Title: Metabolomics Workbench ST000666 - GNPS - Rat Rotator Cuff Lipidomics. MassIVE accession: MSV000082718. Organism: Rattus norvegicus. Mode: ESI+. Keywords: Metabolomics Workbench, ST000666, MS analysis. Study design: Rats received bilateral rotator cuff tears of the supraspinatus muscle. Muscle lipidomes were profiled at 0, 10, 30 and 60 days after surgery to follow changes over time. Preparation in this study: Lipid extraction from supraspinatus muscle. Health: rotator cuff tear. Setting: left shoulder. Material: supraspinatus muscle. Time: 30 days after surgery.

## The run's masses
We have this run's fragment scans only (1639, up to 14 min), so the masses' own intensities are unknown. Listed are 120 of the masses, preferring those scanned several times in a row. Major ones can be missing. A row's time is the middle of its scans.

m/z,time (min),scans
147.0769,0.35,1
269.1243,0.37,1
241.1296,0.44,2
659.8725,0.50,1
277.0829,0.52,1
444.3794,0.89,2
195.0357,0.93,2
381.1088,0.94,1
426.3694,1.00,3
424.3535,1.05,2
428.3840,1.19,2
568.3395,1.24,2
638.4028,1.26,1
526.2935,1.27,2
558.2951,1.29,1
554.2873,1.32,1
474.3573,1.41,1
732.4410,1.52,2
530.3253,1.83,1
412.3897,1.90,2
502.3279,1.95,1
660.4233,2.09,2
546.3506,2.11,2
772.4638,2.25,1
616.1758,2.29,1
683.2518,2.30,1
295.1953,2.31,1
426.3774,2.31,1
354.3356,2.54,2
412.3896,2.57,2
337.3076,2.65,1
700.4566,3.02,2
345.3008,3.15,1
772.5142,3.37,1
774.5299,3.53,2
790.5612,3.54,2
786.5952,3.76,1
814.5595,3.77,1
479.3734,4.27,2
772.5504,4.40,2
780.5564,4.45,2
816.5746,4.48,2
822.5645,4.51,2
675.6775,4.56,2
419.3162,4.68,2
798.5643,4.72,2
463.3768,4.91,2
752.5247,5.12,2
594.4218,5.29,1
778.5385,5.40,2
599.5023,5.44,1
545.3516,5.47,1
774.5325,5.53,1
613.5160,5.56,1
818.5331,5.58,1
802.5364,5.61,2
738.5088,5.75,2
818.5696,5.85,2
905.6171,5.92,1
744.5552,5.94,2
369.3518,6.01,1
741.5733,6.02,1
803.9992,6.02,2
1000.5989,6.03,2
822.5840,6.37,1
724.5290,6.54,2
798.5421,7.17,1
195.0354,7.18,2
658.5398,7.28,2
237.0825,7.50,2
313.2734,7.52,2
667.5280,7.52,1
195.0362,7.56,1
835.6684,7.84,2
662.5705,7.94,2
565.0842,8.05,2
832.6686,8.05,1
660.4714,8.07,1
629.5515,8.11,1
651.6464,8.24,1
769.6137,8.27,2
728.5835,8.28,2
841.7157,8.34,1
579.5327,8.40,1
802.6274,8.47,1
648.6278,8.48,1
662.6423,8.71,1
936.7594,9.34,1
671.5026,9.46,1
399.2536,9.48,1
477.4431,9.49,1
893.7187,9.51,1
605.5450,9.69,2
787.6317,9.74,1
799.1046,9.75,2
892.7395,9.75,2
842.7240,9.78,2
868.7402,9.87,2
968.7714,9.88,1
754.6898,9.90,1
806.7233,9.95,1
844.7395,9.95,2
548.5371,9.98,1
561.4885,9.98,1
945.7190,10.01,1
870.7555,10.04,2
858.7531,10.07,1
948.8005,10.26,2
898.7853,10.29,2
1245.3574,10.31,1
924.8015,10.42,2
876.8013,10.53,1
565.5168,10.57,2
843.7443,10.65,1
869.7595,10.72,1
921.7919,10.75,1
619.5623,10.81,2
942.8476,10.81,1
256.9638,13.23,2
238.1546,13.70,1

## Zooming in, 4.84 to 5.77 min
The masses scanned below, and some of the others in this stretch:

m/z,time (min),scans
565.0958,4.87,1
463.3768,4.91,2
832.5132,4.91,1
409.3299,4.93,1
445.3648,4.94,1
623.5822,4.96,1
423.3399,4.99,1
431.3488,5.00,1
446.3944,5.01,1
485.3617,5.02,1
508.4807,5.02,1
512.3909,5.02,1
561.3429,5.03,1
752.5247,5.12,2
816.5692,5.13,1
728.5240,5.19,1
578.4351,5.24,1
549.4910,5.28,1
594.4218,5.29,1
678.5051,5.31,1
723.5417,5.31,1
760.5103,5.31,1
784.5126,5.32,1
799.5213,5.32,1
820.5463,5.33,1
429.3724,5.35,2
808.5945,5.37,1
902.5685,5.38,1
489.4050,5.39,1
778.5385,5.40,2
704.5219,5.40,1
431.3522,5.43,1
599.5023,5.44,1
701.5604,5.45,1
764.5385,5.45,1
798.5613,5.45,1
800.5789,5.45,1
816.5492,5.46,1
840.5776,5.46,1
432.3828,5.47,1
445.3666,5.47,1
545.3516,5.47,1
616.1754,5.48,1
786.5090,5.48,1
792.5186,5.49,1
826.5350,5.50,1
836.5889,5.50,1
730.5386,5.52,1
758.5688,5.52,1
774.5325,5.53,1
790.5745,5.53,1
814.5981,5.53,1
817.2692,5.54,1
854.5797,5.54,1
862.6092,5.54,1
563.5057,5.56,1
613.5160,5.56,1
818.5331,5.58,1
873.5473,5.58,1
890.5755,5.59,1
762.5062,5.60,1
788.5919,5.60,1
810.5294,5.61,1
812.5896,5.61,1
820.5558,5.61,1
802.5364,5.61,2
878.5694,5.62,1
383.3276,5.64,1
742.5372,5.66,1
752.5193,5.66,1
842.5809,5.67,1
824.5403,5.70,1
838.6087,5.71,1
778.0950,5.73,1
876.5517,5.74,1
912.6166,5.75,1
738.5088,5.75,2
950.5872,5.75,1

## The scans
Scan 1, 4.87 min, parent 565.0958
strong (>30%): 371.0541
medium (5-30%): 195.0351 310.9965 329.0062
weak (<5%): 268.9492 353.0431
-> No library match. Candidate ion formulas, none certain: C21H26O16P+, score 0.24.

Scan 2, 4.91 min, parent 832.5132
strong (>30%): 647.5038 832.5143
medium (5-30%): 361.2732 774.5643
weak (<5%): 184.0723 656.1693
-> Level 3: PS 40:8 | C46H74NO10P | [M+H]+. Sum composition; the individual chains are not resolved.
Fragment ions:
832.5143 precursor
361.2732 C23H37O3+

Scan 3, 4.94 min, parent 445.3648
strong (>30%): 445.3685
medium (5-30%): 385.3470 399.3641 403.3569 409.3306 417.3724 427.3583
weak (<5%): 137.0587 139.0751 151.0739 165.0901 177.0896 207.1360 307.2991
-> Ion formula C29H49O3+; adduct and structure open. Class: Prenol lipids.
Fragment ions:
445.3685 precursor
427.3583 C29H47O2+ (loss of H2O)
417.3724 C28H49O2+ (loss of CO)
403.3569 C27H47O2+ (loss of C2H2O)
399.3641 C28H47O+ (loss of CH2O2)
385.3470 C27H45O+ (loss of C2H4O2)
307.2991 C21H39O+
165.0901 C10H13O2+
139.0751 C8H11O2+
Candidates for C29H48O3 [M+H]+, with the chance of each:
CC(=O)Oc1cc(C)c2c(c1)CCC(C)(CCCC(C)CCCC(C)CCCC(C)C)O2 (0.17)
CC(=CCC1=C(C)C(=O)C2(C)OC2(C)C1=O)CCCC(C)CCCC(C)CCCC(C)C (0.05)
Cc1c(C)c2c(c(C)c1O)CC(=O)C(C)(CCCC(C)CCCC(C)CCCC(C)C)O2 (0.03)
something else (0.75)

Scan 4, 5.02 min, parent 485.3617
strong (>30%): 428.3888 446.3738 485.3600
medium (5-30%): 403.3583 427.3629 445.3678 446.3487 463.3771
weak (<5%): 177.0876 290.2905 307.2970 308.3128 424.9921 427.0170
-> C29H50NaO4+; most likely C29H50O4 as [M+Na]+. No structure assigned. Another ion of the same compound would help confirm this.
Fragment ions:
485.3600 precursor
403.3583 C27H47O2+ (loss of C2H3NaO2)

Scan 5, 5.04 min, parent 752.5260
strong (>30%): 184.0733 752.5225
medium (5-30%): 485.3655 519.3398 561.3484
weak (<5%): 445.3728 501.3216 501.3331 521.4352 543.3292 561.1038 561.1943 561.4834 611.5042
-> Best ion formula, uncertain: C42H75NO8P+. A better scan would help confirm this.
Fragment ions:
752.5225 precursor
611.5042 C40H67O4+
501.3331 C27H50O6P+

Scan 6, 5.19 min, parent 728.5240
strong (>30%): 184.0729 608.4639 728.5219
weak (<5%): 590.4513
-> [M+H]+ of PC 32:3, C40H74NO8P (rule-based lipid annotation).
Fragment ions:
728.5219 precursor
590.4513 C32H65NO6P+

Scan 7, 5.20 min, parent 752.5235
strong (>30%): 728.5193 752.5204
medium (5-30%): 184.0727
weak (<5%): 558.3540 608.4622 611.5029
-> Fragments are those of a phosphatidylcholine. Mass fits PC 34:5, C42H74NO8P, as [M+H]+.

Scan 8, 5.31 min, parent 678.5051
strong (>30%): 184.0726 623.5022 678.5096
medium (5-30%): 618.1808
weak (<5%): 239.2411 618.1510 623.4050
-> Fragments are those of a phosphatidylcholine. Mass fits PC 28:0, C36H72NO8P, as [M+H]+.
Fragment ions:
678.5096 precursor
623.5022 C34H72O7P+ (loss of C2HNO)

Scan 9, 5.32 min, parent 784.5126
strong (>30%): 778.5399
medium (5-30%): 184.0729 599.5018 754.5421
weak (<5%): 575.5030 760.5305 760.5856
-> Ion formula C42H75NO10P+; adduct and structure open. Some main peaks are unassigned, so the spectrum may be mixed.

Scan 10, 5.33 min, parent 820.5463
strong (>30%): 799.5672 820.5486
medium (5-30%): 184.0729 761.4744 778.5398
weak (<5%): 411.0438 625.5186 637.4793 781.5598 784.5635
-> Best ion formula, uncertain: C46H79NO9P+. A better scan would help confirm this. Some main peaks are unassigned, so the spectrum may be mixed.

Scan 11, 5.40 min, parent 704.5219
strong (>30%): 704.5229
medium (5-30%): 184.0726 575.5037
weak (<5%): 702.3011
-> C38H75NO8P+; most likely C38H74NO8P as [M+H]+. No structure assigned. Class: Glycerophospholipids.
Fragment ions:
704.5229 precursor
575.5037 C37H67O4+

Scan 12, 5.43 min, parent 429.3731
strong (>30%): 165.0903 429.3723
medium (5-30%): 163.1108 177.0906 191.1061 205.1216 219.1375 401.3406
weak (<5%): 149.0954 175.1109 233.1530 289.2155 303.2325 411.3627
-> Ion formula C29H49O2+; adduct and structure open. Class: Prenol lipids.
Fragment ions:
429.3723 precursor
411.3627 C29H47O+ (loss of H2O)
401.3406 C27H45O2+ (loss of C2H4)
303.2325 C20H31O2+
289.2155 C19H29O2+
233.1530 C15H21O2+
219.1375 C14H19O2+
205.1216 C13H17O2+
191.1061 C12H15O2+
177.0906 C11H13O2+
175.1109 C12H15O+
165.0903 C10H13O2+
149.0954 C10H13O+

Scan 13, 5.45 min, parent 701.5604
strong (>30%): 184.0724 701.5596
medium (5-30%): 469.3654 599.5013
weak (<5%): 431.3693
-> SM 34:2;O2, C39H77N2O6P, [M+H]+; sphingomyelin by its class-specific fragments.

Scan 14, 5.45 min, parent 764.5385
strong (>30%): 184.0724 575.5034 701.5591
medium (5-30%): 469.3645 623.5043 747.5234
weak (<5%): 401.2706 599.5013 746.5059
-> Best ion formula, uncertain: C40H79NO10P+. Class: Glycerophospholipids. A better scan would help confirm this.
Fragment ions:
575.5034 C37H67O4+
469.3645 C24H54O6P+
401.2706 C25H37O4+

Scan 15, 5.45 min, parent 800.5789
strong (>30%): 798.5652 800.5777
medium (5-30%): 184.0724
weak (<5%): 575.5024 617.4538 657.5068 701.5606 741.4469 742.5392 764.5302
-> Best ion formula, uncertain: C44H83NO9P+. A better scan would help confirm this.

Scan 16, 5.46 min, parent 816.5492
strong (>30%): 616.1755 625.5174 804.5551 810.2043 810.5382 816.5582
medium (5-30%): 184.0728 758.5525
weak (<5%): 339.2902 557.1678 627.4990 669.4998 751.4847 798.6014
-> Best ion formula, uncertain: C47H79NO8P+. A better scan would help confirm this.

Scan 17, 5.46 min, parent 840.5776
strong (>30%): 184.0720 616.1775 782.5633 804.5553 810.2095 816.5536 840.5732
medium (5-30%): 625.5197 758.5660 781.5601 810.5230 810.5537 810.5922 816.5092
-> Best ion formula, uncertain: C46H83NO10P+. Some main peaks are unassigned, so the spectrum may be mixed.

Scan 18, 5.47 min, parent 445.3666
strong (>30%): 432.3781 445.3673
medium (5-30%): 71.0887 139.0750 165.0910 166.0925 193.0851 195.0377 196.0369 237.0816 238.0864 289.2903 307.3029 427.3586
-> Ion formula C29H49O3+; adduct and structure open. A better scan would help confirm this. Some main peaks are unassigned, so the spectrum may be mixed.

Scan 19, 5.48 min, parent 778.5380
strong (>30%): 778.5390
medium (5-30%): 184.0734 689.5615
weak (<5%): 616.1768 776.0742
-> C44H77NO8P+; most likely C44H76NO8P as [M+H]+. No structure assigned. Class: Glycerophospholipids.

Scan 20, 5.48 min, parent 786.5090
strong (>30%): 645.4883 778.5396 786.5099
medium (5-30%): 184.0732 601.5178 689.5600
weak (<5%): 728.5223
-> Best ion formula, uncertain: C45H73NO8P+. A better scan would help confirm this.

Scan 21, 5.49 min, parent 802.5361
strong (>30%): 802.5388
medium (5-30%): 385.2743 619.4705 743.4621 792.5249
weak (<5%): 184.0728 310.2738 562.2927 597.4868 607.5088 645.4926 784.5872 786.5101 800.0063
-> Best ion formula, uncertain: C46H77NO8P+. Class: Glycerophospholipids.
Fragment ions:
802.5388 precursor
786.5101 C45H73NO8P+ (loss of CH4)
743.4621 C43H68O8P+ (loss of C3H9N)
562.2927 C30H45NO7P+
385.2743 C25H37O3+
310.2738 C19H36NO2+

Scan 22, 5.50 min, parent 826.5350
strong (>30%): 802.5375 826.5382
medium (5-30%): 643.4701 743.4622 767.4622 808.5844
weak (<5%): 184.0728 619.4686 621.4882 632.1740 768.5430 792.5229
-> Likely the lipid PC 38:7 (C46H78NO8P, [M+Na]+).
Fragment ions:
826.5382 precursor
767.4622 C43H69NaO8P+ (loss of C3H9N)

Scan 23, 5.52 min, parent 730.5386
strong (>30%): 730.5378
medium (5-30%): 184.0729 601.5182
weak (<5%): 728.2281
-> C40H77NO8P+; most likely C40H76NO8P as [M+H]+. No structure assigned. Class: Glycerophospholipids.
Fragment ions:
730.5378 precursor
601.5182 C39H69O4+

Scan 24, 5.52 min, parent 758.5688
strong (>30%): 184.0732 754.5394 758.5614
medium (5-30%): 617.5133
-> Ion formula C42H81NO8P+; adduct and structure open. Some main peaks are unassigned, so the spectrum may be mixed.

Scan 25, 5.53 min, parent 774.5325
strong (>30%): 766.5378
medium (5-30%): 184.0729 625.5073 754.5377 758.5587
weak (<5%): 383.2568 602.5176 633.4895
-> Best ion formula, uncertain: C41H77NO10P+. A better scan would help confirm this. Some main peaks are unassigned, so the spectrum may be mixed.

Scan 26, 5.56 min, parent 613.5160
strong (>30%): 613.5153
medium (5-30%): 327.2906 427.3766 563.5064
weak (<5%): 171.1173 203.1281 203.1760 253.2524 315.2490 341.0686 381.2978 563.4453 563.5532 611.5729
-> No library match. Candidate ion formulas, none certain: C40H69O4+, score 0.15. Small ions: 171.1173 C13H15+.

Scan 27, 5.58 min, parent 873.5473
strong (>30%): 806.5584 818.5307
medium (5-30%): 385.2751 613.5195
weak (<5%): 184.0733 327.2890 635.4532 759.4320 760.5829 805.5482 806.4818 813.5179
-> Best ion formula, uncertain: C46H82O13P+. Another ion of the same compound would help confirm this.
Fragment ions:
818.5307 C43H79O12P+•
613.5195 C40H69O4+
385.2751 C25H37O3+

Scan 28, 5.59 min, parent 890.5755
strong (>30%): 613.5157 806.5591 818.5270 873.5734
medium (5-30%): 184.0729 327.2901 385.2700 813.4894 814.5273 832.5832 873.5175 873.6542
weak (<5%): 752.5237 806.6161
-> Best ion formula, uncertain: C46H85NO13P+.
Fragment ions:
873.5734 C46H84NO12P+•
818.5270 C43H79O12P+•
813.4894 C43H74O12P+
752.5237 C42H75NO8P+
613.5157 C40H69O4+
385.2700 C18H42O6P+
327.2901 C20H39O3+

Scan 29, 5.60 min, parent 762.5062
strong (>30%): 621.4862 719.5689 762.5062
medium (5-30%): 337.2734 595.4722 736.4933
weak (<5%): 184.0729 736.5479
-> PE 38:7, C43H72NO8P, [M+H]+; phosphatidylethanolamine by its class-specific fragments. Sum composition; the individual chains are not resolved.
Fragment ions:
762.5062 precursor
736.4933 C41H71NO8P+ (loss of C2H2)
337.2734 C21H37O3+

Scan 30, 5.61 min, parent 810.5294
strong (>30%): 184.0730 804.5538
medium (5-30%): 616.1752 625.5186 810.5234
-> Best ion formula, uncertain: C44H77NO10P+. Some main peaks are unassigned, so the spectrum may be mixed.

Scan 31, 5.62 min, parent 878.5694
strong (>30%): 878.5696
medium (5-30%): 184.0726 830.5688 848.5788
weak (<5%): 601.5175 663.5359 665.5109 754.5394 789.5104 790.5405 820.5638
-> PC 44:12, C52H80NO8P, [M+H]+; phosphatidylcholine by its class-specific fragments.
Fragment ions:
878.5696 precursor
820.5638 C50H79NO6P+ (loss of C2H2O2)
601.5175 C39H69O4+

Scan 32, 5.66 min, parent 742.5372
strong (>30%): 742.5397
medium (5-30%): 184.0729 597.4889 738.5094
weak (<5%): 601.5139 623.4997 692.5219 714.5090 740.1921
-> Best ion formula, uncertain: C41H77NO8P+. A better scan would help confirm this.
Fragment ions:
742.5397 precursor
692.5219 C37H75NO8P+ (loss of C4H2)

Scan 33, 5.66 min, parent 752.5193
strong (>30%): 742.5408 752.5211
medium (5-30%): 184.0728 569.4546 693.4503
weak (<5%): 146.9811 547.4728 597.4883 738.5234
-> Best ion formula, uncertain: C42H75NO8P+. A better scan would help confirm this.

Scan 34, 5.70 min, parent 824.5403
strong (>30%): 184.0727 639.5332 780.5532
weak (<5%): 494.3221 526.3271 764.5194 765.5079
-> [M+H]+ of PS 39:5, C45H78NO10P (rule-based lipid annotation).
Fragment ions:
780.5532 C44H79NO8P+ (loss of CO2)

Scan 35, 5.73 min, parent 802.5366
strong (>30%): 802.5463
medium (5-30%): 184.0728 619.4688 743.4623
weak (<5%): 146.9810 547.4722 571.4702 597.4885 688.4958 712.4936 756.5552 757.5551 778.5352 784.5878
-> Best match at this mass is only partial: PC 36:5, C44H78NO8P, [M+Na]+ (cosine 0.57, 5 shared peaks). Formula: undetermined. Losses from the precursor: C3H9N to 743.4623.

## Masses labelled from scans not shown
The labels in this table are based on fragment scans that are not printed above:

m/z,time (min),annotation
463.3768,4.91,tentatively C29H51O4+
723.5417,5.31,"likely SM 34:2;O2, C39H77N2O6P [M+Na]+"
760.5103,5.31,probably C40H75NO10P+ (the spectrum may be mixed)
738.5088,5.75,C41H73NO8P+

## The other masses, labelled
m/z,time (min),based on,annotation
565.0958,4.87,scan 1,unassigned
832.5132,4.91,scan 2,"PS 40:8, C46H74NO10P [M+H]+"
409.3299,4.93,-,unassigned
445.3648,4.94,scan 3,C29H49O3+
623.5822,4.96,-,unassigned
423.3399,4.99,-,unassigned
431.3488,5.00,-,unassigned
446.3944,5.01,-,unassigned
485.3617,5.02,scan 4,probably C29H50O4 [M+Na]+
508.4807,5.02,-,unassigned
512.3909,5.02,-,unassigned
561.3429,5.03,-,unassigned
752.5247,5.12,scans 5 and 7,"PC 34:5, C42H74NO8P [M+H]+"
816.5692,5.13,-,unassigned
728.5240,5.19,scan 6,"PC 32:3, C40H74NO8P [M+H]+"
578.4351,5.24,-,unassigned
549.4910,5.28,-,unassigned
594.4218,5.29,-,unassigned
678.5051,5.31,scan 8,"PC 28:0, C36H72NO8P [M+H]+"
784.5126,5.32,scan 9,probably C42H75NO10P+ (the spectrum may be mixed)
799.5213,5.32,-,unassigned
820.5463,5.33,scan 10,tentatively C46H79NO9P+ (the spectrum may be mixed)
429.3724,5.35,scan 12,C29H49O2+
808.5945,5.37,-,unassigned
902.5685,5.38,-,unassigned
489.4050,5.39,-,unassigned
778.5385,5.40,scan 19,probably C44H76NO8P [M+H]+
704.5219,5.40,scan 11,probably C38H74NO8P [M+H]+
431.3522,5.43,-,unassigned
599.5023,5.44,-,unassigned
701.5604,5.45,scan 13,"SM 34:2;O2, C39H77N2O6P [M+H]+"
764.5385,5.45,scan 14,tentatively C40H79NO10P+
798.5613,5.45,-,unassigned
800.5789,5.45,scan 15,tentatively C44H83NO9P+
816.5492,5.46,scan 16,tentatively C47H79NO8P+
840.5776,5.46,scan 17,tentatively C46H83NO10P+ (the spectrum may be mixed)
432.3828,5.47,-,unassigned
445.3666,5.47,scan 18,probably C29H49O3+ (the spectrum may be mixed)
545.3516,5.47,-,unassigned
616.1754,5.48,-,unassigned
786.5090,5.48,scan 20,tentatively C45H73NO8P+
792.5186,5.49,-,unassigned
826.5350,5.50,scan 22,"likely PC 38:7, C46H78NO8P [M+Na]+"
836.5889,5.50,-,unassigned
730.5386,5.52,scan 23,probably C40H76NO8P [M+H]+
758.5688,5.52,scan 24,probably C42H81NO8P+ (the spectrum may be mixed)
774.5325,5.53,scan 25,tentatively C41H77NO10P+ (the spectrum may be mixed)
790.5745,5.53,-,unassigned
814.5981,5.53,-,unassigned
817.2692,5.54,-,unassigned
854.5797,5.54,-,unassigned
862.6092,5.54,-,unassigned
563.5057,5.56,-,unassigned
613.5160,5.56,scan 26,unassigned
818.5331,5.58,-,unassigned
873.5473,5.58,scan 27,tentatively C46H82O13P+
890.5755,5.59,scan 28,tentatively C46H85NO13P+
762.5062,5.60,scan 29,"PE 38:7, C43H72NO8P [M+H]+"
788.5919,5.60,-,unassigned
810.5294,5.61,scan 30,tentatively C44H77NO10P+ (the spectrum may be mixed)
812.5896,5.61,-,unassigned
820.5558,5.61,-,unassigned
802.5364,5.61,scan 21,tentatively C46H77NO8P+
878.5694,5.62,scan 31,"PC 44:12, C52H80NO8P [M+H]+"
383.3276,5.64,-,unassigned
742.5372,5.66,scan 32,tentatively C41H77NO8P+
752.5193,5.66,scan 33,tentatively C42H75NO8P+
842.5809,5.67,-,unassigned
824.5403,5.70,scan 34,"PS 39:5, C45H78NO10P [M+H]+"
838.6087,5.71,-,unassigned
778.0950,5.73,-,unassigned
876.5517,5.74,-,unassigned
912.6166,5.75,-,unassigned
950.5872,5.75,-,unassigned